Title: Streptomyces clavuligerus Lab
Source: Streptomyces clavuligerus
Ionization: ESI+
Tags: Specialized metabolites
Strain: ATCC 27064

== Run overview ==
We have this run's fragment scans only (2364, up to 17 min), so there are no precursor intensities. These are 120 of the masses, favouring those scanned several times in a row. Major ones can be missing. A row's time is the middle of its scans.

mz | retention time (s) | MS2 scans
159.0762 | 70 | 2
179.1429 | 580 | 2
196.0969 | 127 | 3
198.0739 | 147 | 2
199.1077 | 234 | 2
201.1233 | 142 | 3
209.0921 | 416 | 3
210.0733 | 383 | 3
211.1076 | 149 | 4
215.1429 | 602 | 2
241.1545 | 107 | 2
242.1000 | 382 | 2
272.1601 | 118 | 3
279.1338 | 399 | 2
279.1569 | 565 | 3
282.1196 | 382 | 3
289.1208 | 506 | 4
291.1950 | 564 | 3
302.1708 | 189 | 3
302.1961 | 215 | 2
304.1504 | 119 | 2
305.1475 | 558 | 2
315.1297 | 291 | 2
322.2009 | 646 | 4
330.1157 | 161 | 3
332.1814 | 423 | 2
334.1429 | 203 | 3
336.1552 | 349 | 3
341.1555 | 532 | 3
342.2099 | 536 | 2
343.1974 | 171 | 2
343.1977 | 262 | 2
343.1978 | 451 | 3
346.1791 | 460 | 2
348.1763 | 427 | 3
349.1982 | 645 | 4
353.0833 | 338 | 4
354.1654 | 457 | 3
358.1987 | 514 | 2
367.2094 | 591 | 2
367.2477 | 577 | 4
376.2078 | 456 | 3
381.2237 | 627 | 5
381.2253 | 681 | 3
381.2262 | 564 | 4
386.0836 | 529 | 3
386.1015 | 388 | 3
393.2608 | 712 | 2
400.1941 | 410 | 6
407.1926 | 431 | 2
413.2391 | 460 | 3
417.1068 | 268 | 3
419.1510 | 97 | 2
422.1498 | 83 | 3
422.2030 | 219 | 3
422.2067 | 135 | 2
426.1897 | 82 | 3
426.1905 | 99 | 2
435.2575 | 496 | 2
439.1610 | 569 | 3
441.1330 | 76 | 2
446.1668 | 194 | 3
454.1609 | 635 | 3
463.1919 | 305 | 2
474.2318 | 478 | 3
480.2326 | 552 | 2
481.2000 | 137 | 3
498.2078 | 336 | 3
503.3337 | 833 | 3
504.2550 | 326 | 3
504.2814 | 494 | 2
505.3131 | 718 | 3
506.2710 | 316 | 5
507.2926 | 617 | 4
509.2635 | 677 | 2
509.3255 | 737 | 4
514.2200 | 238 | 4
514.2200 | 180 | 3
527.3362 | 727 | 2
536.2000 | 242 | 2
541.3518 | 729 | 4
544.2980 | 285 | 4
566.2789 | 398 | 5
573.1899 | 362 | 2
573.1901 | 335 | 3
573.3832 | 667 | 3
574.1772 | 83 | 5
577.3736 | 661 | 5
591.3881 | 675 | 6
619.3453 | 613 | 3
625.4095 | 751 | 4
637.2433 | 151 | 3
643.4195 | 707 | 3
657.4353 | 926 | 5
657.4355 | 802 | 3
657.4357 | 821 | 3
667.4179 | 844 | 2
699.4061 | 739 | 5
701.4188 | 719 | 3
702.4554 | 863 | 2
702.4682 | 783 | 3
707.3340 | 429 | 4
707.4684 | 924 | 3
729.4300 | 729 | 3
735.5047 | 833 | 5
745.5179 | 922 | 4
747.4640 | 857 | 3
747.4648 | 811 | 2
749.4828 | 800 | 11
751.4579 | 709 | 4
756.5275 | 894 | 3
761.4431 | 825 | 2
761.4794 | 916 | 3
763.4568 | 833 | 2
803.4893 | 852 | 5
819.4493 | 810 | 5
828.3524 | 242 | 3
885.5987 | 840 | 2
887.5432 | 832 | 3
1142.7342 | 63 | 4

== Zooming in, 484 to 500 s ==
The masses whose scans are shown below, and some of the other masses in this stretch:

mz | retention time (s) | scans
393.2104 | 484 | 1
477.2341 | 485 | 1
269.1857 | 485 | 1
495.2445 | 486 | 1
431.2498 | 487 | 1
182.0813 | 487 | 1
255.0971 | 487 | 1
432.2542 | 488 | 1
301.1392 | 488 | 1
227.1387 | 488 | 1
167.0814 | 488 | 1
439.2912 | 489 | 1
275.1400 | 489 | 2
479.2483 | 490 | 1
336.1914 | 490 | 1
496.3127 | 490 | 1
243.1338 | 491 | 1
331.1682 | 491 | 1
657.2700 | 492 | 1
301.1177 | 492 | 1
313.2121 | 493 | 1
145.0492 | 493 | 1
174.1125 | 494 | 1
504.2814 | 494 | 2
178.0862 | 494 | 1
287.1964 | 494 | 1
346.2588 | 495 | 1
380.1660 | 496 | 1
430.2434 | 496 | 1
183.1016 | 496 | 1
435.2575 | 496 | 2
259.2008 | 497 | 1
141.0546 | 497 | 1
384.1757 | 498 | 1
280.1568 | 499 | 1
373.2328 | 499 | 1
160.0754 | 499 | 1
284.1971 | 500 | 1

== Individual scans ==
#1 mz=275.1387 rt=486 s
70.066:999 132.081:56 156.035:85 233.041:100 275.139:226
Tentative composition C15H19N2O3+. This ion alone may not settle the call.
Annotated peaks: 275.139: precursor | 132.081: C9H10N+ loss of C6H9NO3 | 70.066: C4H8N+

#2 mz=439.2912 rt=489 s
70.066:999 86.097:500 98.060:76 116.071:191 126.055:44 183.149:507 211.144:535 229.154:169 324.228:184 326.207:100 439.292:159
Ion C22H39N4O5+, likely [M+H]+ of C22H38N4O5; structure open.
Candidates for C22H38N4O5 [M+H]+, with the chance of each: CC(C)CC(N)C(=O)N1CCCC1C(=O)N1CCCC1C(=O)NC(CC(C)C)C(=O)O: 4% | CCC(C)C(NC(=O)C1CCCN1C(=O)C1CCCN1C(=O)C(N)CC(C)C)C(=O)O (in silico): 4% | CCC(C)C(N)C(=O)N1CCCC1C(=O)N1CCCC1C(=O)NC(C(=O)O)C(C)CC (in silico): 3% | CCC(C)C(N)C(=O)N1CCCC1C(=O)N1CCCC1C(=O)NC(CC(C)C)C(=O)O (in silico): 3% | other: 86%
Annotated peaks: 439.292: precursor | 326.207: C16H28N3O4+ loss of C6H11NO | 324.228: C17H30N3O3+ loss of C5H9NO2 | 229.154: C11H21N2O3+ | 211.144: C11H19N2O2+ | 183.149: C10H19N2O+ | 126.055: C6H8NO2+ | 116.071: C5H10NO2+ | 98.060: C5H8NO+ | 86.097: C5H12N+ | 70.066: C4H8N+

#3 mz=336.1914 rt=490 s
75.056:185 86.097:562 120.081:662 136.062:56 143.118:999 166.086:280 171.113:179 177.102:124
[M+H]+ of C17H25N3O4; a weak lead is Gly-Leu-Phe, CC(C)CC(NC(=O)CN)C(=O)NC(Cc1ccccc1)C(=O)O or something close to it.
Candidates for C17H25N3O4 [M+H]+, with the chance of each: Gly-Leu-Phe, CC(C)CC(NC(=O)CN)C(=O)NC(Cc1ccccc1)C(=O)O: 29% | Gly-Phe-Leu, CC(C)CC(NC(=O)C(Cc1ccccc1)NC(=O)CN)C(=O)O: 5% | Gly-Phe-Ile, CCC(C)C(NC(=O)C(Cc1ccccc1)NC(=O)CN)C(=O)O: 5% | Gly-Ile-Phe, CCC(C)C(NC(=O)CN)C(=O)NC(Cc1ccccc1)C(=O)O: 5% | other: 56%
Annotated peaks: 177.102: C10H13N2O+ loss of C7H13NO3 | 171.113: C8H15N2O2+ loss of C9H11NO2 | 166.086: C9H12NO2+ loss of C8H14N2O2 | 143.118: C7H15N2O+ loss of C10H11NO3 | 120.081: C8H10N+ | 86.097: C5H12N+ | 75.056: C2H7N2O+

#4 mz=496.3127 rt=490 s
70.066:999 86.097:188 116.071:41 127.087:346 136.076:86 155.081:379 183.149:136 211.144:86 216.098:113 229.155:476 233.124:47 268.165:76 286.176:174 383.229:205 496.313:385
Ion C24H42N5O6+, likely [M+H]+ of C24H41N5O6; structure open.
Annotated peaks: 496.313: precursor | 383.229: C18H31N4O5+ loss of C6H11NO | 286.176: C13H24N3O4+ | 268.165: C13H22N3O3+ | 233.124: C8H17N4O4+ | 229.155: C11H21N2O3+ | 216.098: C8H14N3O4+ | 211.144: C11H19N2O2+ | 183.149: C10H19N2O+ | 155.081: C7H11N2O2+ | 136.076: C8H10NO+ | 127.087: C6H11N2O+ | 116.071: C5H10NO2+ | 86.097: C5H12N+ | 70.066: C4H8N+

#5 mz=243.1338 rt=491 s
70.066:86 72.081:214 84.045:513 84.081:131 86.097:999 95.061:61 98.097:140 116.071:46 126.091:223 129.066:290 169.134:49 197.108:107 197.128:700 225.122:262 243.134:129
Ion C11H19N2O4+, likely [M+H]+ of C11H18N2O4; structure open. Likely class: Carboxylic acids and derivatives.
Candidates for C11H18N2O4 [M+H]+, with the chance of each: 3-(5-butan-2-yl-3,6-dioxopiperazin-2-yl)propanoic acid, CCC(C)C1NC(=O)C(CCC(=O)O)NC1=O: 5% | PyroglutamylIsoleucine, CCC(C)C(NC(=O)C1CCC(=O)N1)C(=O)O: 5% | Pyroglutamylleucine, CC(C)CC(NC(=O)C1CCC(=O)N1)C(=O)O: 5% | other: 85%
Annotated peaks: 243.134: precursor | 197.128: C10H17N2O2+ loss of CH2O2 | 169.134: C9H17N2O+ loss of C2H2O3 | 129.066: C5H9N2O2+ loss of C6H10O2 | 126.091: C7H12NO+ loss of C4H7NO3 | 116.071: C5H10NO2+ loss of C6H9NO2 | 98.097: C6H12N+ loss of C5H7NO4 | 95.061: C5H7N2+ loss of C6H12O4 | 86.097: C5H12N+ loss of C6H7NO4 | 84.081: C5H10N+ loss of C6H9NO4 | 84.045: C4H6NO+ loss of C7H13NO3 | 72.081: C4H10N+ loss of C7H9NO4 | 70.066: C4H8N+ loss of C7H11NO4

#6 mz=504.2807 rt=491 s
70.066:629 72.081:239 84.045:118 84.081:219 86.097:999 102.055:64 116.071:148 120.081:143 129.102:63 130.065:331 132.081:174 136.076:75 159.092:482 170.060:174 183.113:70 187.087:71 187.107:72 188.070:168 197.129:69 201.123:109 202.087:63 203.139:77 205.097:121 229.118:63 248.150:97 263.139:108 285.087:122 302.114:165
Low-mass fragments fit 159.092 C10H11N2+, 136.076 C8H10NO+, 132.081 C9H10N+, 130.065 C9H8N+, 129.102 C6H13N2O+, 120.081 C8H10N+, 116.071 C5H10NO2+, 102.055 C4H8NO2+, 86.097 C5H12N+, 84.081 C5H10N+, 84.045 C4H6NO+.

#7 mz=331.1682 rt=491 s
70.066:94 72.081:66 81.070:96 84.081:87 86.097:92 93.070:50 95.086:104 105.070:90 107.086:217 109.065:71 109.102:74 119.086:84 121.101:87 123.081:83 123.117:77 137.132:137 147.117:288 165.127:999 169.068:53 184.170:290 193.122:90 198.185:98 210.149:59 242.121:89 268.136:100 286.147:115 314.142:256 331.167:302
Composition C15H27N2O4S+; not identified further.
Annotated peaks: 331.167: precursor | 314.142: C15H24NO4S+ loss of NH3 | 286.147: C14H24NO3S+ loss of CH3NO | 268.136: C14H22NO2S+ loss of CH5NO2 | 242.121: C12H20NO2S+ loss of C3H7NO2 | 210.149: C12H20NO2+ loss of C3H7NO2S | 198.185: C12H24NO+ loss of C3H3NO3S | 193.122: C12H17O2+ loss of C3H10N2O2S | 184.170: C11H22NO+ loss of C4H5NO3S | 169.068: C9H13OS+ loss of C6H14N2O3 | 165.127: C11H17O+ loss of C4H10N2O3S | 147.117: C11H15+ loss of C4H12N2O4S | 137.132: C10H17+ loss of C5H10N2O4S | 123.117: C9H15+ | 123.081: C8H11O+ | 121.101: C9H13+ | 119.086: C9H11+ | 109.102: C8H13+ | 109.065: C7H9O+ | 107.086: C8H11+ | 105.070: C8H9+ | 95.086: C7H11+ | 93.070: C7H9+ | 86.097: C5H12N+ | 84.081: C5H10N+ | 81.070: C6H9+ | 72.081: C4H10N+ | 70.066: C4H8N+

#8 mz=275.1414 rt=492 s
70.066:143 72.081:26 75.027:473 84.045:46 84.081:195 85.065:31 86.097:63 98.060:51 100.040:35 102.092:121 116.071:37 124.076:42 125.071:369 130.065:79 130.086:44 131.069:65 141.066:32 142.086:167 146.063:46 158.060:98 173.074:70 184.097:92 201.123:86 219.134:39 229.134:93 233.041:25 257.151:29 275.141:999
Formula candidates: C12H23N2O3S+, score 0.51. If right, neutral C12H22N2O3S, [M+H]+. If C12H23N2O3S+: peaks explained: 201.123 C9H17N2O3+, 184.097 C9H14NO3+, 173.074 C7H13N2OS+, 146.063 C6H12NOS+, 142.086 C7H12NO2+, 141.066 C6H9N2O2+, 130.086 C6H12NO2+, 130.065 C9H8N+, 125.071 C6H9N2O+, 124.076 C7H10NO+, 116.071 C5H10NO2+, 102.092 C5H12NO+, 100.040 C4H6NO2+, 98.060 C5H8NO+, 86.097 C5H12N+, 85.065 C5H9O+, 84.081 C5H10N+, 84.045 C4H6NO+, 75.027 C3H7S+, 72.081 C4H10N+, 70.066 C4H8N+.

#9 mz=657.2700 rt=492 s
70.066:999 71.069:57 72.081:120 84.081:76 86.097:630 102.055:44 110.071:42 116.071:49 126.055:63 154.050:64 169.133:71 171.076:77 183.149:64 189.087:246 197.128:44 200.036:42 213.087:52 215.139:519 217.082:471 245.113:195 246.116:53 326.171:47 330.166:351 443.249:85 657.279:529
Low-mass fragments fit 171.076 C7H11N2O3+, 169.133 C9H17N2O+, 154.050 C7H8NO3+, 126.055 C6H8NO2+, 86.097 C5H12N+, 84.081 C5H10N+.

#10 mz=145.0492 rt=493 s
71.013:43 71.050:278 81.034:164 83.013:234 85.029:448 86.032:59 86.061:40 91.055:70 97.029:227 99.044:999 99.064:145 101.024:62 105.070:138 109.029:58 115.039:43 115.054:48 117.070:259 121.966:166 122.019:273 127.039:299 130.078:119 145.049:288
Composition C6H9O4+; not identified further.
Annotated peaks: 145.049: precursor | 127.039: C6H7O3+ loss of H2O | 115.039: C5H7O3+ loss of CH2O | 109.029: C6H5O2+ loss of 2 H2O | 101.024: C4H5O3+ loss of C2H4O | 99.044: C5H7O2+ loss of CH2O2 | 97.029: C5H5O2+ loss of CH4O2 | 85.029: C4H5O2+ loss of C2H4O2 | 83.013: C4H3O2+ loss of C2H6O2 | 81.034: C5H5O+ loss of CH2O2 + H2O | 71.050: C4H7O+ loss of C2H2O3 | 71.013: C3H3O2+ loss of C3H6O2

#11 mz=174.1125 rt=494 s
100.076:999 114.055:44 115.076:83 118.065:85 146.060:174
Ion C8H16NO3+, likely [M+H]+ of C8H15NO3; structure open.
Annotated peaks: 115.076: C6H11O2+ loss of C2H5NO | 114.055: C5H8NO2+ loss of C3H8O | 100.076: C5H10NO+ loss of C3H6O2

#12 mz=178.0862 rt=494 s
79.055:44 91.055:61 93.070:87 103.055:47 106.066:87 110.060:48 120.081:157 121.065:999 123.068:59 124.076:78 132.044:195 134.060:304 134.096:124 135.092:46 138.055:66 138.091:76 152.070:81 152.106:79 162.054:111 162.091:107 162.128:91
Composition C10H12NO2+; not identified further.
Annotated peaks: 152.070: C8H10NO2+ loss of C2H2 | 138.055: C7H8NO2+ loss of C3H4 | 134.096: C9H12N+ loss of CO2 | 134.060: C8H8NO+ loss of C2H4O | 132.044: C8H6NO+ loss of C2H6O | 124.076: C7H10NO+ loss of C3H2O | 121.065: C8H9O+ loss of C2H3NO | 120.081: C8H10N+ loss of C2H2O2 | 110.060: C6H8NO+ loss of C4H4O | 106.066: C7H8N+ loss of C3H4O2 | 103.055: C8H7+ loss of C2H5NO2 | 93.070: C7H9+ loss of C3H3NO2 | 91.055: C7H7+ loss of C3H5NO2 | 79.055: C6H7+ loss of C4H5NO2

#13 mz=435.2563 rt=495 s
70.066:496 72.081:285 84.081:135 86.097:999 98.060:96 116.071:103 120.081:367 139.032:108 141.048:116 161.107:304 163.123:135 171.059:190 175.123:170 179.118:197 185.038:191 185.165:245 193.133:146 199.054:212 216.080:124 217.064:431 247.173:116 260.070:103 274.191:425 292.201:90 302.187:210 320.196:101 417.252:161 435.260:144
Low-mass fragments fit 163.123 C10H15N2+, 161.107 C10H13N2+, 120.081 C8H10N+, 116.071 C5H10NO2+, 98.060 C5H8NO+, 86.097 C5H12N+, 84.081 C5H10N+.

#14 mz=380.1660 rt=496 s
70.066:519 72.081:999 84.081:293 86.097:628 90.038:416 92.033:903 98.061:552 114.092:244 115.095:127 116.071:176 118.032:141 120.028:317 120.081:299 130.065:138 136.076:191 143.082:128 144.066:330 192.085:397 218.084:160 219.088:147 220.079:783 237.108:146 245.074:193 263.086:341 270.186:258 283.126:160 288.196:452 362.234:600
Low-mass fragments fit 144.066 C6H10NO3+, 143.082 C6H11N2O2+, 136.076 C8H10NO+, 130.065 C9H8N+, 120.081 C8H10N+, 116.071 C5H10NO2+, 114.092 C6H12NO+, 98.061 C5H8NO+, 86.097 C5H12N+, 84.081 C5H10N+.

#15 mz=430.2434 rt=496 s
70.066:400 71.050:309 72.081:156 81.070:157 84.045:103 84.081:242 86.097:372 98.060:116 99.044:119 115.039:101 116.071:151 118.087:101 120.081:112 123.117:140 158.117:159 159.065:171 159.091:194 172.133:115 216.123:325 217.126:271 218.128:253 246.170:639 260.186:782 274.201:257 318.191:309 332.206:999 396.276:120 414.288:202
Tentative composition C21H36NO8+.
Annotated peaks: 332.206: C16H30NO6+ loss of C5H6O2 | 318.191: C15H28NO6+ loss of C6H8O2 | 274.201: C14H28NO4+ loss of C7H8O4 | 260.186: C13H26NO4+ loss of C8H10O4 | 246.170: C12H24NO4+ loss of C9H12O4 | 216.123: C10H18NO4+ | 172.133: C9H18NO2+ | 159.065: C7H11O4+ | 158.117: C8H16NO2+ | 123.117: C9H15+ | 120.081: C8H10N+ | 118.087: C5H12NO2+ | 116.071: C5H10NO2+ | 115.039: C5H7O3+ | 99.044: C5H7O2+ | 98.060: C5H8NO+ | 86.097: C5H12N+ | 84.081: C5H10N+ | 84.045: C4H6NO+ | 81.070: C6H9+ | 72.081: C4H10N+ | 71.050: C4H7O+ | 70.066: C4H8N+

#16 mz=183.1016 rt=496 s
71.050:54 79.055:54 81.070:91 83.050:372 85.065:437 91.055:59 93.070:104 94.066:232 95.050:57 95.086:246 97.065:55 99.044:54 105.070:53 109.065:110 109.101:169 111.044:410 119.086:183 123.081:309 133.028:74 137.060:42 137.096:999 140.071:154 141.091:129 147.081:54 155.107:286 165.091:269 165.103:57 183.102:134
Composition C10H15O3+; not identified further.
Annotated peaks: 183.102: precursor | 165.091: C10H13O2+ loss of H2O | 155.107: C9H15O2+ loss of CO | 147.081: C10H11O+ loss of 2 H2O | 141.091: C8H13O2+ loss of C2H2O | 137.096: C9H13O+ loss of CH2O2 | 137.060: C8H9O2+ loss of C2H6O | 123.081: C8H11O+ loss of C2H4O2 | 119.086: C9H11+ loss of CH2O2 + H2O | 111.044: C6H7O2+ loss of C4H8O | 109.101: C8H13+ loss of C2H2O3 | 109.065: C7H9O+ loss of C3H6O2 | 105.070: C8H9+ loss of C2H6O3 | 99.044: C5H7O2+ loss of C5H8O | 97.065: C6H9O+ loss of C4H6O2 | 95.086: C7H11+ loss of C3H4O3 | 95.050: C6H7O+ loss of C4H8O2 | 93.070: C7H9+ loss of C3H6O3 | 91.055: C7H7+ loss of C3H8O3 | 85.065: C5H9O+ loss of C5H6O2 | 83.050: C5H7O+ loss of C5H8O2 | 81.070: C6H9+ loss of C4H6O3 | 79.055: C6H7+ loss of C4H8O3 | 71.050: C4H7O+ loss of C6H8O2

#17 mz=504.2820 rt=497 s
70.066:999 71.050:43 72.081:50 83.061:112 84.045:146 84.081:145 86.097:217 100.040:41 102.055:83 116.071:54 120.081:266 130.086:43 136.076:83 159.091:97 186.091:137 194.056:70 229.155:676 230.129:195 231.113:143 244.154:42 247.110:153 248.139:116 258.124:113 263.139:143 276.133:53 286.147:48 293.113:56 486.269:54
Ion C25H38N5O6+, likely [M+H]+ of C25H37N5O6; structure open.
Annotated peaks: 293.113: C14H17N2O5+ | 263.139: C14H19N2O3+ | 258.124: C14H16N3O2+ | 248.139: C13H18N3O2+ | 247.110: C16H13N3+• | 244.154: C12H22NO4+ | 231.113: C13H15N2O2+ | 230.129: C13H16N3O+ | 229.155: C11H21N2O3+ | 194.056: C8H8N3O3+ | 186.091: C12H12NO+ | 159.091: C10H11N2+ | 136.076: C8H10NO+ | 130.086: C6H12NO2+ | 120.081: C8H10N+ | 116.071: C5H10NO2+ | 102.055: C4H8NO2+ | 100.040: C4H6NO2+ | 86.097: C5H12N+ | 84.081: C5H10N+ | 84.045: C4H6NO+ | 83.061: C4H7N2+ | 72.081: C4H10N+ | 71.050: C4H7O+ | 70.066: C4H8N+

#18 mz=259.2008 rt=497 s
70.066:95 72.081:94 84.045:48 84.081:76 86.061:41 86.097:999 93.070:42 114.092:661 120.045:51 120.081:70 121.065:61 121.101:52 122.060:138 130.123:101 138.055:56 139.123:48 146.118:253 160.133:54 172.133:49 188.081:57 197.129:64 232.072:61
Low-mass fragments fit 160.133 C8H18NO2+, 146.118 C7H16NO2+, 130.123 C7H16NO+, 114.092 C6H12NO+, 86.097 C5H12N+, 84.081 C5H10N+. Formula candidates: C13H27N2O3+, score 0.25. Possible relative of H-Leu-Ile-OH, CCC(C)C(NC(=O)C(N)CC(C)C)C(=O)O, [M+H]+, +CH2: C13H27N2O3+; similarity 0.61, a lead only.

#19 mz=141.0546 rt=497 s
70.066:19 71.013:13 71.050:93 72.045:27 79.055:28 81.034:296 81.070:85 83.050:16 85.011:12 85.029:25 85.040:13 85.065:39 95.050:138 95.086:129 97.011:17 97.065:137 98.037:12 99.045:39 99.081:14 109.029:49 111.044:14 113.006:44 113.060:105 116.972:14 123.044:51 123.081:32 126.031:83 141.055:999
Composition C7H9O3+; not identified further.
Annotated peaks: 141.055: precursor | 126.031: C6H6O3+• | 123.044: C7H7O2+ loss of H2O | 113.060: C6H9O2+ loss of CO | 111.044: C6H7O2+ loss of CH2O | 109.029: C6H5O2+ loss of CH4O | 99.045: C5H7O2+ loss of C2H2O | 97.065: C6H9O+ loss of CO2 | 95.050: C6H7O+ loss of CH2O2 | 85.065: C5H9O+ loss of C2O2 | 85.029: C4H5O2+ loss of C3H4O | 83.050: C5H7O+ loss of C2H2O2 | 81.034: C5H5O+ loss of C2H4O2 | 79.055: C6H7+ loss of CH2O3 | 71.050: C4H7O+ loss of C3H2O2 | 71.013: C3H3O2+ loss of C4H6O

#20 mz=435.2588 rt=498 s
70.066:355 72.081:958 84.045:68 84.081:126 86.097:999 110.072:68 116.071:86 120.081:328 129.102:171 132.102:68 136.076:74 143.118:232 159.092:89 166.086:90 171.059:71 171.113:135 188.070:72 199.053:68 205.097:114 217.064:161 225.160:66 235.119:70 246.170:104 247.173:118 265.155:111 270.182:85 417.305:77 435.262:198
Ion C22H35N4O5+, likely [M+H]+ of C22H34N4O5; structure open. This scan alone may not settle the call.
Annotated peaks: 435.262: precursor | 270.182: C13H24N3O3+ loss of C9H11NO2 | 265.155: C14H21N2O3+ loss of C8H14N2O2 | 246.170: C12H24NO4+ loss of C10H11N3O | 235.119: C11H15N4O2+ | 225.160: C12H21N2O2+ | 217.064: C16H9O+ | 205.097: C11H13N2O2+ | 188.070: C11H10NO2+ | 171.113: C8H15N2O2+ | 166.086: C9H12NO2+ | 159.092: C10H11N2+ | 143.118: C7H15N2O+ | 136.076: C8H10NO+ | 132.102: C6H14NO2+ | 129.102: C6H13N2O+ | 120.081: C8H10N+ | 116.071: C5H10NO2+ | 110.072: C5H8N3+ | 86.097: C5H12N+ | 84.081: C5H10N+ | 84.045: C4H6NO+ | 72.081: C4H10N+ | 70.066: C4H8N+

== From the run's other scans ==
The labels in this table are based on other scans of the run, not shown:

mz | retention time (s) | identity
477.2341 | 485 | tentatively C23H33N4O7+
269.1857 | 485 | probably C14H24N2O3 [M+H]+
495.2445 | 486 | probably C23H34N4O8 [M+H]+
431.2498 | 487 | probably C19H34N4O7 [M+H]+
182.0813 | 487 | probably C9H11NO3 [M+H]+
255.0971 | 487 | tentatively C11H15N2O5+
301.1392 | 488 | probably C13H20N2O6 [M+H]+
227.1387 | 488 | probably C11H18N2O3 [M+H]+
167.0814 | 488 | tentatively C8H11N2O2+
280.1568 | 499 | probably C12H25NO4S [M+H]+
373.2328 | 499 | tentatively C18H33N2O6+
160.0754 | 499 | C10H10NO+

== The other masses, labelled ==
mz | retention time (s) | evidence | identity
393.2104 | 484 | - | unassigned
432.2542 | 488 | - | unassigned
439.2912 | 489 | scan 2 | probably C22H38N4O5 [M+H]+
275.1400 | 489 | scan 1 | tentatively C15H19N2O3+
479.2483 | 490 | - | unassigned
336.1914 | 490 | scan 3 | tentatively Gly-Leu-Phe or an isomer, C17H25N3O4 [M+H]+
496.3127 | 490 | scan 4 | probably C24H41N5O6 [M+H]+
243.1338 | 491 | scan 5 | probably C11H18N2O4 [M+H]+
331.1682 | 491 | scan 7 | C15H27N2O4S+
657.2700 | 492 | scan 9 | unassigned
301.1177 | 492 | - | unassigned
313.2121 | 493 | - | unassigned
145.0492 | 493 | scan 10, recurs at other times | C6H9O4+ (perhaps background, or a peak's tail)
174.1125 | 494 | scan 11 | probably C8H15NO3 [M+H]+
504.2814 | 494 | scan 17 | probably C25H37N5O6 [M+H]+
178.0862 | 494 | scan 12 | C10H12NO2+
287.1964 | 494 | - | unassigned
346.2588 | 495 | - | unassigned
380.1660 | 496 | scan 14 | unassigned
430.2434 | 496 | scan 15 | tentatively C21H36NO8+
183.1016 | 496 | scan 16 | C10H15O3+
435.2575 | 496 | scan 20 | probably C22H34N4O5 [M+H]+
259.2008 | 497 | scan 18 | unassigned
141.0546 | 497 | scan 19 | C7H9O3+
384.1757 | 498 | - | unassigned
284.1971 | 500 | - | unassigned